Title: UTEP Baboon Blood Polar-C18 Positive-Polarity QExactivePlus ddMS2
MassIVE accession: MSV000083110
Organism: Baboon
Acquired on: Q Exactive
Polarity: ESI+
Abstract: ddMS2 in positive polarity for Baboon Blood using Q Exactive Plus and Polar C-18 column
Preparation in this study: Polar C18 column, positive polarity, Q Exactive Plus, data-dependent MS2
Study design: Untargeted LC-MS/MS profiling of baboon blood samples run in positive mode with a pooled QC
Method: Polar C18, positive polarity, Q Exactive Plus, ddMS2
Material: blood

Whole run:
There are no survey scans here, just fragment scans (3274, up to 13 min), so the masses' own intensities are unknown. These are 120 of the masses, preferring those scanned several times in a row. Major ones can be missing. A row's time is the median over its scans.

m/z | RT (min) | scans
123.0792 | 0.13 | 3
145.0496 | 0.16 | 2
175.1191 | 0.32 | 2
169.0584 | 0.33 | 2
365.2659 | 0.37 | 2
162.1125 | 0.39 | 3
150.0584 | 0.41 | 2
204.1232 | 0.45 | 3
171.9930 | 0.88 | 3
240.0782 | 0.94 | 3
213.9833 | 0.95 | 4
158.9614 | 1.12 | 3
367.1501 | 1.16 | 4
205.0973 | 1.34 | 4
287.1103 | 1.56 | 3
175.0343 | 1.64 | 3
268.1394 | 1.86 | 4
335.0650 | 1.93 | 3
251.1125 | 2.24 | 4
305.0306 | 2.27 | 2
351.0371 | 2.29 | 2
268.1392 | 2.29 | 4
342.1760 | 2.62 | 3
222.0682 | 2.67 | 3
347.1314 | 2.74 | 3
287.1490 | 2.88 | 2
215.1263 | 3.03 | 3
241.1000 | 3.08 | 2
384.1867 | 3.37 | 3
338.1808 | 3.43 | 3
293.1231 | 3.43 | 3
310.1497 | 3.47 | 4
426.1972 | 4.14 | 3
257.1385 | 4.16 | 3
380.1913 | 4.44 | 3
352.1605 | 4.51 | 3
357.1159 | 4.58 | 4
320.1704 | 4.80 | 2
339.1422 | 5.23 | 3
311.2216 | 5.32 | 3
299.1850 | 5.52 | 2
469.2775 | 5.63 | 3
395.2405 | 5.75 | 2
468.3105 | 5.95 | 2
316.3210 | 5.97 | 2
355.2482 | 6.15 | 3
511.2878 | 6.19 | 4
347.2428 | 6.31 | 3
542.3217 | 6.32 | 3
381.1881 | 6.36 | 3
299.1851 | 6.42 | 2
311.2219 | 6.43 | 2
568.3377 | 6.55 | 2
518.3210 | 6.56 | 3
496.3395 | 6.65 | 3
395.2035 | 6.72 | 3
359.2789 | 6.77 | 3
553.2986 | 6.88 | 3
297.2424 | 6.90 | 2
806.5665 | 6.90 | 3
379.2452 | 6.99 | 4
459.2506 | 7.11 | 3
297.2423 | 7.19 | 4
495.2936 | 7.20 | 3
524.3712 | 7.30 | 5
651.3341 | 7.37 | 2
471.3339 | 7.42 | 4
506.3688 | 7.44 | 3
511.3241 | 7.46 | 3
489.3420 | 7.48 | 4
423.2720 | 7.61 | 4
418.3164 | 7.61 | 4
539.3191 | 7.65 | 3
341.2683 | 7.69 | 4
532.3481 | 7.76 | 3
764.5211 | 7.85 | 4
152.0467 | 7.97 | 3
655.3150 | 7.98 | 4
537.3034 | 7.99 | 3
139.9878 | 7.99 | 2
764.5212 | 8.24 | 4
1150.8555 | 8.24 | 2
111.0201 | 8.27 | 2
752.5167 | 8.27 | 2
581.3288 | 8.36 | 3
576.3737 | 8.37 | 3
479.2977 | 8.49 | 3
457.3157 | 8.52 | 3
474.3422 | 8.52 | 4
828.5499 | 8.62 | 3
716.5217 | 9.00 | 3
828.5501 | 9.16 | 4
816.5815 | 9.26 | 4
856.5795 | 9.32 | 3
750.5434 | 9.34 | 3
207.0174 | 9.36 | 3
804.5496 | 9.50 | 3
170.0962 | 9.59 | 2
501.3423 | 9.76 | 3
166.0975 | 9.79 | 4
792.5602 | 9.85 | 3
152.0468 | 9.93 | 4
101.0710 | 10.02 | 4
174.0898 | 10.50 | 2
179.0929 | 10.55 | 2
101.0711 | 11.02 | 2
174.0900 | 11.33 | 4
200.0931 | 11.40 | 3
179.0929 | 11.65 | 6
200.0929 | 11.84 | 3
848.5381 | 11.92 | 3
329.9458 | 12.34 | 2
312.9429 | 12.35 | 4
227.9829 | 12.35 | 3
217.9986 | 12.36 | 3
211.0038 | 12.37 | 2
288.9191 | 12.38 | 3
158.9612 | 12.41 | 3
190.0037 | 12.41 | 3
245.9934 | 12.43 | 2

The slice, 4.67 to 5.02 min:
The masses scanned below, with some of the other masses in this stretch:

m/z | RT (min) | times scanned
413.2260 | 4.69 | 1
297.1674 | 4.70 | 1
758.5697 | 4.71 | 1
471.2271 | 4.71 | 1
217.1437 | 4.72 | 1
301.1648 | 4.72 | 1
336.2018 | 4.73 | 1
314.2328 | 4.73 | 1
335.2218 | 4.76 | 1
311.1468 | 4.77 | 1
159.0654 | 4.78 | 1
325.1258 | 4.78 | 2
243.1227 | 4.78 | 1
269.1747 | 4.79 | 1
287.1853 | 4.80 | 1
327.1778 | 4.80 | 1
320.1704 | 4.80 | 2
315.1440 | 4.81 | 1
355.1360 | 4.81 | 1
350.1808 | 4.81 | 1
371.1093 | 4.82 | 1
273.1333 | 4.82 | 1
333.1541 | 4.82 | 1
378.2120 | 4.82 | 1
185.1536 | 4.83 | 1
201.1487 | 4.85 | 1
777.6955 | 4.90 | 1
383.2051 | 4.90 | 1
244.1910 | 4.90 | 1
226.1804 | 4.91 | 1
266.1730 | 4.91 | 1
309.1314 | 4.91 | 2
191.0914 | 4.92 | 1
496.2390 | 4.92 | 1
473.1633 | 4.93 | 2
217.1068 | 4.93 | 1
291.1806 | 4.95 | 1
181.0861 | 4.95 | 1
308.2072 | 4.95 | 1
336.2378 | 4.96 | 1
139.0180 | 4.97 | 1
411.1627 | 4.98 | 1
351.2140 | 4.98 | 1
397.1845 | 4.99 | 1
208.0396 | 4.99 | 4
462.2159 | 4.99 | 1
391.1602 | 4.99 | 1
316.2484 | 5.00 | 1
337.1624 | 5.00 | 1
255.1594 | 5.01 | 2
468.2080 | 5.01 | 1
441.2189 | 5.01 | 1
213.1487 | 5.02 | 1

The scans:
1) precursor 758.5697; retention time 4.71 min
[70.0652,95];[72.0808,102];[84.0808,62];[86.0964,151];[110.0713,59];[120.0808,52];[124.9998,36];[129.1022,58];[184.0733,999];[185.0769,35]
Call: phosphatidylcholine; PC 34:2; C42H80NO8P; [M+H]+. Only the total of carbons and double bonds is known.
Assigned peaks:
  70.0652 C4H8N+
  72.0808 C4H10N+
  84.0808 C5H10N+
  86.0964 C5H12N+
  120.0808 C8H10N+
  184.0733 C5H15NO4P+

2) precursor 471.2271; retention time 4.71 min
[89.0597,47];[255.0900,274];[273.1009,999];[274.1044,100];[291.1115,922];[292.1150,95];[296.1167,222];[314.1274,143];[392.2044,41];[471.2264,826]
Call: Ranked ion formulas (unconfirmed): C21H35N4O6S+ 0.16.

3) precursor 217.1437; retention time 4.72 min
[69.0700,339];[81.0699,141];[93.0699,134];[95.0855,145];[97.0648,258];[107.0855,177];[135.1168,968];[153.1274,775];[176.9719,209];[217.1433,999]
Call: Likely Undecanedioic acid, O=C(O)CCCCCCCCCC(=O)O (C11H20O4, [M+H]+).
Ranked candidates for C11H20O4 [M+H]+:
  Undecanedioic acid, O=C(O)CCCCCCCCCC(=O)O (0.84)
  none of these (0.16)
Assigned peaks:
  69.0700 C5H9+
  81.0699 C6H9+
  93.0699 C7H9+
  95.0855 C7H11+
  97.0648 C6H9O+
  107.0855 C8H11+
  135.1168 C10H15+
  153.1274 C10H17O+ (CH2O2 + H2O lost)
  217.1433 precursor

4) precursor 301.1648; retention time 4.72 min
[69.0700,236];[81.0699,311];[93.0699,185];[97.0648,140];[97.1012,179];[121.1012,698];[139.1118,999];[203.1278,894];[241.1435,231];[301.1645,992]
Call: Tentative composition C15H25O6+. This spectrum alone may not be enough to confirm it.
Assigned peaks:
  69.0700 C5H9+
  81.0699 C6H9+
  93.0699 C7H9+
  97.0648 C6H9O+
  97.1012 C7H13+
  121.1012 C9H13+
  139.1118 C9H15O+
  203.1278 C10H19O4+ (C5H6O2 lost)
  241.1435 C13H21O4+ (C2H4O2 lost)
  301.1645 precursor

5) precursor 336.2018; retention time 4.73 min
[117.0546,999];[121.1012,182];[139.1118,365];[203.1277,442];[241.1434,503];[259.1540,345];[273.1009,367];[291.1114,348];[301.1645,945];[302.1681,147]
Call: Tentative composition C15H30NO7+.
Assigned peaks:
  117.0546 C5H9O3+
  121.1012 C9H13+
  139.1118 C9H15O+
  203.1277 C10H19O4+
  241.1434 C13H21O4+
  259.1540 C13H23O5+ (C2H7NO2 lost)
  301.1645 C15H25O6+ (H2O + NH3 lost)

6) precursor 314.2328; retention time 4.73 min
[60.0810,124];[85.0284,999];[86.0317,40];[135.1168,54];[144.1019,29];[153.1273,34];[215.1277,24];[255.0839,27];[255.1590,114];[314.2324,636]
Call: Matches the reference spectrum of CAR 10:1: C17H32NO4, ion [M]+. The chain is known only by its carbons and double bonds.
Assigned peaks:
  60.0810 C3H10N+
  85.0284 C4H5O2+
  135.1168 C10H15+
  153.1273 C10H17O+
  255.1590 C14H23O4+ (C3H9N lost)
  314.2324 precursor

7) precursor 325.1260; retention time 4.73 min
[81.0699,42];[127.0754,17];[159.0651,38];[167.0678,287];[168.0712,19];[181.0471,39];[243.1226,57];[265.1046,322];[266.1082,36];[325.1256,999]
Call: C14H22NaO7+; most likely C14H22O7 as [M+Na]+. No structure assigned.
Assigned peaks:
  81.0699 C6H9+
  127.0754 C7H11O2+
  159.0651 C7H11O4+
  167.0678 C7H12NaO3+
  181.0471 C7H10NaO4+
  243.1226 C12H19O5+ (C2H3NaO2 lost)
  265.1046 C12H18NaO5+ (C2H4O2 lost)
  325.1256 precursor

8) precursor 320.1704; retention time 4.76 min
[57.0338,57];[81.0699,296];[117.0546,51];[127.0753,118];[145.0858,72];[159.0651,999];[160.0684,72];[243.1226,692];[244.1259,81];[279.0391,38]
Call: Comes out with scan 7, and together they fit one molecule, C14H22O7, as [M+Na]+ there and [M+NH4]+ here. The ion is then C14H26NO7+.
Assigned peaks:
  57.0338 C3H5O+
  81.0699 C6H9+
  117.0546 C5H9O3+
  127.0753 C7H11O2+
  145.0858 C7H13O3+
  159.0651 C7H11O4+
  243.1226 C12H19O5+ (C2H7NO2 lost)

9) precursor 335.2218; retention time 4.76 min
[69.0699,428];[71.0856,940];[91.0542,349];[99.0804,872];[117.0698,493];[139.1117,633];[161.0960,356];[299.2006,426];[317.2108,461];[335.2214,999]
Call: The ion is C20H31O4+.
Assigned peaks:
  69.0699 C5H9+
  71.0856 C5H11+
  91.0542 C7H7+
  99.0804 C6H11O+
  117.0698 C9H9+
  139.1117 C9H15O+
  161.0960 C11H13O+
  299.2006 C20H27O2+ (2 H2O lost)
  317.2108 C20H29O3+ (H2O lost)
  335.2214 precursor

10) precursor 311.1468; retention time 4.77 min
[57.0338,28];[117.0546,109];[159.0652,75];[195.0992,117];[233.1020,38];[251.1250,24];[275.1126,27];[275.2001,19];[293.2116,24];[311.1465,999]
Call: Tentative composition C14H24NaO6+. This spectrum alone may not be enough to confirm it.
Assigned peaks:
  57.0338 C3H5O+
  117.0546 C5H9O3+
  159.0652 C7H11O4+
  195.0992 C9H16NaO3+
  233.1020 C10H17O6+ (C4H7Na lost)
  251.1250 C12H20NaO4+ (C2H4O2 lost)
  311.1465 precursor

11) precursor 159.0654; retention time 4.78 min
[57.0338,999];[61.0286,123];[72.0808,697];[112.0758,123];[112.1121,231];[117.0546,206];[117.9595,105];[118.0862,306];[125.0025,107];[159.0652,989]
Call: The ion is C7H11O4+.

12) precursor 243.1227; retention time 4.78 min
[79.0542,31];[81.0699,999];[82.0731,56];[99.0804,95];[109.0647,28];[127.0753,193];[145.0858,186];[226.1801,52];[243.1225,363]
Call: The ion is C12H19O5+.
Assigned peaks:
  81.0699 C6H9+
  99.0804 C6H11O+
  127.0753 C7H11O2+
  145.0858 C7H13O3+ (C5H6O2 lost)
  243.1225 precursor

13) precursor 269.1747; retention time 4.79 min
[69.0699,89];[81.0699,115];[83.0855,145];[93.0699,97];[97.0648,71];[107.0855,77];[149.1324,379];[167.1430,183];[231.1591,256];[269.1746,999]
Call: A weak lead: MG 12:1;O2, C15H28O6, [M+H-2H2O]+.
Assigned peaks:
  69.0699 C5H9+
  81.0699 C6H9+
  83.0855 C6H11+
  93.0699 C7H9+
  97.0648 C6H9O+
  107.0855 C8H11+
  149.1324 C11H17+
  167.1430 C11H19O+
  231.1591 C12H23O4+ (C3H2 lost)
  269.1746 precursor

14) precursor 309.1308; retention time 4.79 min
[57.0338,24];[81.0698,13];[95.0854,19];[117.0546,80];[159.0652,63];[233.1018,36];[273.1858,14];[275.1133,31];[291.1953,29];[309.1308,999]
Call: Tentative composition C14H22NaO6+. This spectrum alone may not be enough to confirm it.
Assigned peaks:
  57.0338 C3H5O+
  81.0698 C6H9+
  95.0854 C7H11+
  117.0546 C5H9O3+
  159.0652 C7H11O4+
  233.1018 C10H17O6+ (C4H5Na lost)
  309.1308 precursor

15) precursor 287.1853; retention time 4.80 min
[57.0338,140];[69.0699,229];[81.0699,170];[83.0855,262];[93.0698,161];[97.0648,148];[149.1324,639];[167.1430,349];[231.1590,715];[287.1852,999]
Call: Comes out with scan 13, and together they fit one molecule, C15H28O6, as [M+H-2H2O]+ there and [M+H-H2O]+ here. The ion is then C15H27O5+.
Ranked candidates for C15H26O5 [M+H]+:
  12-(oxiran-2-ylmethoxy)-12-oxododecanoic acid, O=C(O)CCCCCCCCCCC(=O)OCC1CO1 (0.09)
  O=C1CCCCCCCCCCC(=O)OC(CO)CO1 (in silico) (0.03)
  none of these (0.88)
Assigned peaks:
  57.0338 C3H5O+
  69.0699 C5H9+
  81.0699 C6H9+
  83.0855 C6H11+
  93.0698 C7H9+
  97.0648 C6H9O+
  149.1324 C11H17+
  167.1430 C11H19O+
  231.1590 C12H23O4+ (C3H4O lost)
  287.1852 precursor

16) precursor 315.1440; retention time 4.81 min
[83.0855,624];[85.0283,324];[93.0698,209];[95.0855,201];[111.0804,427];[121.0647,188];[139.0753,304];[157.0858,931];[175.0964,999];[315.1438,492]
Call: Tentative composition C15H23O7+.
Assigned peaks:
  83.0855 C6H11+
  85.0283 C4H5O2+
  93.0698 C7H9+
  95.0855 C7H11+
  111.0804 C7H11O+
  121.0647 C8H9O+
  139.0753 C8H11O2+
  157.0858 C8H13O3+
  175.0964 C8H15O4+
  315.1438 precursor

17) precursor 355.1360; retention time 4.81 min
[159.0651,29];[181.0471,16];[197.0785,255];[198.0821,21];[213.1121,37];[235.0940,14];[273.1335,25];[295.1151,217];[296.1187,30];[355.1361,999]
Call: Tentative composition C15H24NaO8+.
Assigned peaks:
  159.0651 C7H11O4+
  181.0471 C7H10NaO4+
  197.0785 C8H14NaO4+
  213.1121 C11H17O4+
  235.0940 C11H16NaO4+
  273.1335 C13H21O6+ (C2H3NaO2 lost)
  295.1151 C13H20NaO6+ (C2H4O2 lost)
  355.1361 precursor

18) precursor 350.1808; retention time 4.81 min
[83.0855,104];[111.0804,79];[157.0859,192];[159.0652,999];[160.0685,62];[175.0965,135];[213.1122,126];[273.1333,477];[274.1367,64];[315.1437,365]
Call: Tentative composition C15H28NO8+.
Assigned peaks:
  83.0855 C6H11+
  111.0804 C7H11O+
  157.0859 C8H13O3+
  159.0652 C7H11O4+
  175.0965 C8H15O4+
  213.1122 C11H17O4+
  273.1333 C13H21O6+ (C2H7NO2 lost)
  315.1437 C15H23O7+ (H2O + NH3 lost)

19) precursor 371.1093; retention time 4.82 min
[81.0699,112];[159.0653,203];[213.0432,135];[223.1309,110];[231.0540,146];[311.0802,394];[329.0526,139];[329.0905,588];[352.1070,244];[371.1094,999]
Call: By mass alone: 159.0653 C7H11O4+, 81.0699 C6H9+.

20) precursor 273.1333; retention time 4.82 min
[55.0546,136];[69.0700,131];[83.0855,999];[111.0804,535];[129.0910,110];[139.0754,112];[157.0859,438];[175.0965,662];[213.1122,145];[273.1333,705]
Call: Tentative composition C13H21O6+.
Assigned peaks:
  55.0546 C4H7+
  69.0700 C5H9+
  83.0855 C6H11+
  111.0804 C7H11O+
  129.0910 C7H13O2+
  139.0754 C8H11O2+
  157.0859 C8H13O3+
  175.0965 C8H15O4+ (C5H6O2 lost)
  213.1122 C11H17O4+ (C2H4O2 lost)
  273.1333 precursor

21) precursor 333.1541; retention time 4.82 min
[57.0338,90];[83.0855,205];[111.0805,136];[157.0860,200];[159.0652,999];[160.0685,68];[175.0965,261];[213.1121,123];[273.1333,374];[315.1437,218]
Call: The ion is C15H25O8+.
Assigned peaks:
  57.0338 C3H5O+
  83.0855 C6H11+
  111.0805 C7H11O+
  157.0860 C8H13O3+
  159.0652 C7H11O4+
  175.0965 C8H15O4+
  213.1121 C11H17O4+
  273.1333 C13H21O6+ (C2H4O2 lost)
  315.1437 C15H23O7+ (H2O lost)

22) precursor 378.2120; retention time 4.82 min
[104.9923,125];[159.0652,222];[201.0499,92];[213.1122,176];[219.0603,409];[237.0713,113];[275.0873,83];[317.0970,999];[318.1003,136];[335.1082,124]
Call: By mass alone: 159.0652 C7H11O4+.

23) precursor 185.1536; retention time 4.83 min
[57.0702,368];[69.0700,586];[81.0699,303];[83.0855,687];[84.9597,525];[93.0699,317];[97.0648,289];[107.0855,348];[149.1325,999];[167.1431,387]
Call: [M+H]+ of C11H20O2; probably delta-Undecalactone, CCCCCCC1CCCC(=O)O1 or a near isomer.
Ranked candidates:
  delta-Undecalactone, CCCCCCC1CCCC(=O)O1 as [M+H]+ (0.15)
  11-hydroxyundecanoic acid, O=C(O)CCCCCCCCCCO as [M+H-H2O]+ (0.06)
  CCCCCCC1(C)CCC(=O)O1 as [M+H]+ (0.04)
  none of these (0.75)
Assigned peaks:
  57.0702 C4H9+
  69.0700 C5H9+
  81.0699 C6H9+
  83.0855 C6H11+
  93.0699 C7H9+
  97.0648 C6H9O+ (C5H12O lost)
  107.0855 C8H11+
  149.1325 C11H17+ (2 H2O lost)
  167.1431 C11H19O+ (H2O lost)

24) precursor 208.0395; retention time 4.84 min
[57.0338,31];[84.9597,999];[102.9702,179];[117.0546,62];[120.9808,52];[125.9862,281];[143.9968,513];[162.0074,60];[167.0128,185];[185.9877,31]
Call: Likely calcium adduct ion: CaC7H10N3O2+.

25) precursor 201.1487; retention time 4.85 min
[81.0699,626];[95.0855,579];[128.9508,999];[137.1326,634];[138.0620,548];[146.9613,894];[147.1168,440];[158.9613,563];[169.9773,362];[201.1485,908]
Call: Tentative composition C11H21O3+. This spectrum alone may not be enough to confirm it. Much of the strong signal is not assigned to this ion.

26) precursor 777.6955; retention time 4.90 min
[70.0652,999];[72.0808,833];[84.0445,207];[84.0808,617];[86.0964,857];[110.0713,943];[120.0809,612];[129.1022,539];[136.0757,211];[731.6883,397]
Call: Precursor loses CH2O2 to 731.6883. By mass alone: 136.0757 C8H10NO+, 129.1022 C6H13N2O+, 120.0809 C8H10N+, 110.0713 C5H8N3+, 86.0964 C5H12N+, 84.0808 C5H10N+, 84.0445 C4H6NO+, 72.0808 C4H10N+, 70.0652 C4H8N+. Often a marker: 136.0757 (tyrosine immonium), 120.0809 (phenylalanine immonium), 110.0713 (histidine immonium); isomers are possible.

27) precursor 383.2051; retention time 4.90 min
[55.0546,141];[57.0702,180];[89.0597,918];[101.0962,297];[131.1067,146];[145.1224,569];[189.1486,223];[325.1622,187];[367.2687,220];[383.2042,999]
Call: By mass alone: 145.1224 C8H17O2+, 131.1067 C7H15O2+, 101.0962 C6H13O+, 89.0597 C4H9O2+, 57.0702 C4H9+, 55.0546 C4H7+. Often a marker: 89.0597 (polyethylene glycol unit); isomers are possible.

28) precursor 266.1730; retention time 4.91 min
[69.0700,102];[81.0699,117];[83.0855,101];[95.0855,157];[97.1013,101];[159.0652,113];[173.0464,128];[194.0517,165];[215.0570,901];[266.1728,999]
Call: The ion is C13H25NNaO3+. Another ion of the same compound would help confirm this.

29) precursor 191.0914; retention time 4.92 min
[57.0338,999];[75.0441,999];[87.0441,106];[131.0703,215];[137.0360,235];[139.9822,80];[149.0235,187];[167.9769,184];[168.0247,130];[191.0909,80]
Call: C8H15O5+; most likely C8H14O5 as [M+H]+. No structure assigned.
Assigned peaks:
  57.0338 C3H5O+
  75.0441 C3H7O2+
  87.0441 C4H7O2+
  131.0703 C6H11O3+ (C2H4O2 lost)
  191.0909 precursor

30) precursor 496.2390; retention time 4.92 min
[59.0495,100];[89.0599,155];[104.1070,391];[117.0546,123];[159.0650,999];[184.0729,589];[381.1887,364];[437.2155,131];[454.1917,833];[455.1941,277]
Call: Precursor loses C3H6 to 454.1917. By mass alone: 117.0546 C5H9O3+, 104.1070 C5H14NO+, 89.0599 C4H9O2+, 59.0495 C3H7O+. Often a marker: 104.1070 (choline), 89.0599 (polyethylene glycol unit); isomers are possible.

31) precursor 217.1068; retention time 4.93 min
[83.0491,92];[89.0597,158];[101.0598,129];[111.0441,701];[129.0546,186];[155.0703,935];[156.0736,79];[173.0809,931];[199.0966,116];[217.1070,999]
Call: Tentatively Lactone G (AA-DEG), O=C1CCCCC(=O)OCCOCCO1 (C10H16O5, [M+H]+).
Ranked candidates for C10H16O5 [M+H]+:
  Lactone G (AA-DEG), O=C1CCCCC(=O)OCCOCCO1 (0.63)
  none of these (0.37)
Assigned peaks:
  83.0491 C5H7O+
  89.0597 C4H9O2+
  101.0598 C5H9O2+
  111.0441 C6H7O2+
  129.0546 C6H9O3+ (C4H8O2 lost)
  155.0703 C8H11O3+ (C2H6O2 lost)
  173.0809 C8H13O4+ (C2H4O lost)
  199.0966 C10H15O4+ (H2O lost)
  217.1070 precursor

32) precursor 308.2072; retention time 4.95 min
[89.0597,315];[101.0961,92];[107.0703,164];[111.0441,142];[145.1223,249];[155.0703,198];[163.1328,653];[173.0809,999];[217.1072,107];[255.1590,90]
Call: The ion is C14H30NO6+.
Assigned peaks:
  89.0597 C4H9O2+
  101.0961 C6H13O+
  107.0703 C4H11O3+
  111.0441 C6H7O2+
  145.1223 C8H17O2+
  155.0703 C8H11O3+
  163.1328 C8H19O3+
  255.1590 C14H23O4+ (2 H2O + NH3 lost)

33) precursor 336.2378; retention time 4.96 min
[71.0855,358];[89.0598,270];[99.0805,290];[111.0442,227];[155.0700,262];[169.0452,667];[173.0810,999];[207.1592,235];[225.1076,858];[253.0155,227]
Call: By mass alone: 111.0442 C6H7O2+, 99.0805 C6H11O+, 89.0598 C4H9O2+, 71.0855 C5H11+. Often a marker: 89.0598 (polyethylene glycol unit); isomers are possible.

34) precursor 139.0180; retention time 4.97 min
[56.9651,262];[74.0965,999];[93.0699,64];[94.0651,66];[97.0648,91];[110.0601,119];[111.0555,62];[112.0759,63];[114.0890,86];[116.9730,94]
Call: No annotation.

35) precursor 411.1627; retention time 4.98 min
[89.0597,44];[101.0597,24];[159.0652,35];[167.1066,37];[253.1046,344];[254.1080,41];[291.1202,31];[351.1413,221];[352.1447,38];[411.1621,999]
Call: Ranked ion formulas (unconfirmed): C18H28NaO9+ 0.24. Precursor loses C2H4O2 to 351.1413. By mass alone: 159.0652 C7H11O4+, 101.0597 C5H9O2+, 89.0597 C4H9O2+.

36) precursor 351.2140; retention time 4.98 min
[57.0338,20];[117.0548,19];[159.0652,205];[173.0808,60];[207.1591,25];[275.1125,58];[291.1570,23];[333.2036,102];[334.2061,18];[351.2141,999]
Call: Ranked ion formulas (unconfirmed): C18H32NaO5+ 0.39. Precursor loses H2O to 333.2036. By mass alone: 159.0652 C7H11O4+, 117.0548 C5H9O3+, 57.0338 C3H5O+.

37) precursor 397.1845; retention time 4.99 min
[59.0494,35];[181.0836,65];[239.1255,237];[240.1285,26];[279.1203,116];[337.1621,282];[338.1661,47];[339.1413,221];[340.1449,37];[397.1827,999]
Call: By mass alone: 59.0494 C3H7O+.

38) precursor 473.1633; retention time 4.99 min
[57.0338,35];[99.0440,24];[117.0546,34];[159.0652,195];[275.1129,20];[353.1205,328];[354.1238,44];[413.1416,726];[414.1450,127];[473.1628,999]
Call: Tentatively CC(=O)OCC(COC(C)=O)OCC(COC(COC(C)=O)COC(C)=O)OC(C)=O or a related isomer (C19H30O12, [M+Na]+). Likely class: Carboxylic acids and derivatives.
Ranked candidates for C19H30O12 [M+Na]+:
  CC(=O)OCC(COC(C)=O)OCC(COC(COC(C)=O)COC(C)=O)OC(C)=O (0.23)
  CC(=O)OCC(COCC(COC(C)=O)OC(COC(C)=O)COC(C)=O)OC(C)=O (0.12)
  CC(=O)OCC(COCC(COCC(COC(C)=O)OC(C)=O)OC(C)=O)OC(C)=O (in silico) (0.03)
  CC(=O)OCC(COCC(COC(C)=O)OC(C)=O)OCC(COC(C)=O)OC(C)=O (in silico) (0.03)
  none of these (0.59)
Assigned peaks:
  57.0338 C3H5O+
  117.0546 C5H9O3+
  159.0652 C7H11O4+
  353.1205 C15H22NaO8+
  413.1416 C17H26NaO10+ (C2H4O2 lost)
  473.1628 precursor

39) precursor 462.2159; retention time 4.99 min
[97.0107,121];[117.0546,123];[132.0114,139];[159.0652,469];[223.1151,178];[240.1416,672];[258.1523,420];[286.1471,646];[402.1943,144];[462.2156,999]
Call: Precursor loses C2H4O2 to 402.1943. By mass alone: 117.0546 C5H9O3+.

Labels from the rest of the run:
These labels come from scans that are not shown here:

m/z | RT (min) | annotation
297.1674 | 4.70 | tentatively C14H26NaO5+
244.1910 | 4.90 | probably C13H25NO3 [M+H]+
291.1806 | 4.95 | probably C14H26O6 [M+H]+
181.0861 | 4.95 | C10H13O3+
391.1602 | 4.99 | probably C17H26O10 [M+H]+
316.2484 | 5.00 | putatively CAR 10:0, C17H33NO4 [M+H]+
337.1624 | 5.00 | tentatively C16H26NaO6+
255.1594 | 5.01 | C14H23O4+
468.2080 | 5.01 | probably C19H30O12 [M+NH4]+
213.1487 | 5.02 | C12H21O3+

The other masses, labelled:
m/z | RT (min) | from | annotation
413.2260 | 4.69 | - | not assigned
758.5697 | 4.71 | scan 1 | PC 34:2, C42H80NO8P [M+H]+
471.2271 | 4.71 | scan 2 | not assigned
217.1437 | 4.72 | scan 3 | likely Undecanedioic acid, C11H20O4 [M+H]+
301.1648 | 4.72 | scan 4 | tentatively C15H25O6+
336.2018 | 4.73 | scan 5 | tentatively C15H30NO7+
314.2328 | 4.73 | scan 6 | putatively CAR 10:1, C17H32NO4 [M]+
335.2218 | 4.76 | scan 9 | C20H31O4+
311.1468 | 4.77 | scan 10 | tentatively C14H24NaO6+
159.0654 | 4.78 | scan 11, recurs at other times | probably C7H11O4+ (perhaps background, or a peak's tail)
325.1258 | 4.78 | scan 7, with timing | probably [M+Na]+ of the molecule that gives 320.1704 (C14H22O7)
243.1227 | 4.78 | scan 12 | C12H19O5+
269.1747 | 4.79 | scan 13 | tentatively MG 12:1;O2, C15H28O6 [M+H-2H2O]+
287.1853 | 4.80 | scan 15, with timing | probably [M+H-H2O]+ of the molecule that gives 269.1747 (tentatively MG 12:1;O2)
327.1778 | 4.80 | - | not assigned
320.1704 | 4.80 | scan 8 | probably C14H22O7 [M+NH4]+
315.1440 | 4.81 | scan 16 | tentatively C15H23O7+
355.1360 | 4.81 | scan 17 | tentatively C15H24NaO8+
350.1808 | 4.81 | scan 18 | tentatively C15H28NO8+
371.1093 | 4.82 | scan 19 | not assigned
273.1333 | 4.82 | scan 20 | tentatively C13H21O6+
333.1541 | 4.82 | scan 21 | C15H25O8+
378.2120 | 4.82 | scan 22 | not assigned
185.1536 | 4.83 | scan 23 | likely delta-Undecalactone or an isomer, C11H20O2 [M+H]+
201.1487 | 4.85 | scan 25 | tentatively C11H21O3+ (the spectrum may be mixed)
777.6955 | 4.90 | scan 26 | not assigned
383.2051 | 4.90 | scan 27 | not assigned
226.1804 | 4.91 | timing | probably [M+H-H2O]+ of the molecule that gives 244.1910 (C13H25NO3)
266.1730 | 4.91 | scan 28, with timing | probably [M+Na]+ of the molecule that gives 244.1910 (C13H25NO3)
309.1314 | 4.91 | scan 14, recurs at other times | tentatively C14H22NaO6+ (perhaps background, or a peak's tail)
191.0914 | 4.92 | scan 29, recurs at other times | probably C8H14O5 [M+H]+ (perhaps background, or a peak's tail)
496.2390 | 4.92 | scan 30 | not assigned
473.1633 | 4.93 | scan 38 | tentatively CC(=O)OCC(COC(C)=O)OCC(COC(COC(C)=O)COC(C)=O)OC(C)=O or an isomer, C19H30O12 [M+Na]+, usually a lab contaminant
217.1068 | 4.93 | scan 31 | tentatively Lactone G (AA-DEG), C10H16O5 [M+H]+, usually a lab contaminant
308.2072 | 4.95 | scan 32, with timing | probably [M+NH4]+ of the molecule that gives 291.1806 (C14H26O6)
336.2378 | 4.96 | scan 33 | not assigned
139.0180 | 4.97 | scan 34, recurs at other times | not assigned (perhaps background, or a peak's tail)
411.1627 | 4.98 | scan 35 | not assigned
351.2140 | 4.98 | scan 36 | not assigned
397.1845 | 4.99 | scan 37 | not assigned
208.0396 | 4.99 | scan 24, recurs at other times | probably a calcium adduct ion (perhaps background, or a peak's tail)
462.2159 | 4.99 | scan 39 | not assigned
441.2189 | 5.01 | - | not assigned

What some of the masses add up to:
- At 4.79 min, 2 masses probably come from one molecule, tentatively MG 12:1;O2 (C15H28O6): 269.1747 [M+H-2H2O]+ and 287.1853 [M+H-H2O]+.
- At 4.80 min, 2 masses probably come from one molecule, C14H22O7: 320.1704 [M+NH4]+ and 325.1258 [M+Na]+.
- At 4.90 min, 3 masses probably come from one molecule, C13H25NO3: 244.1910 [M+H]+, 266.1730 [M+Na]+ and 226.1804 [M+H-H2O]+.
- At 4.95 min, 2 masses probably come from one molecule, C14H26O6: 291.1806 [M+H]+ and 308.2072 [M+NH4]+.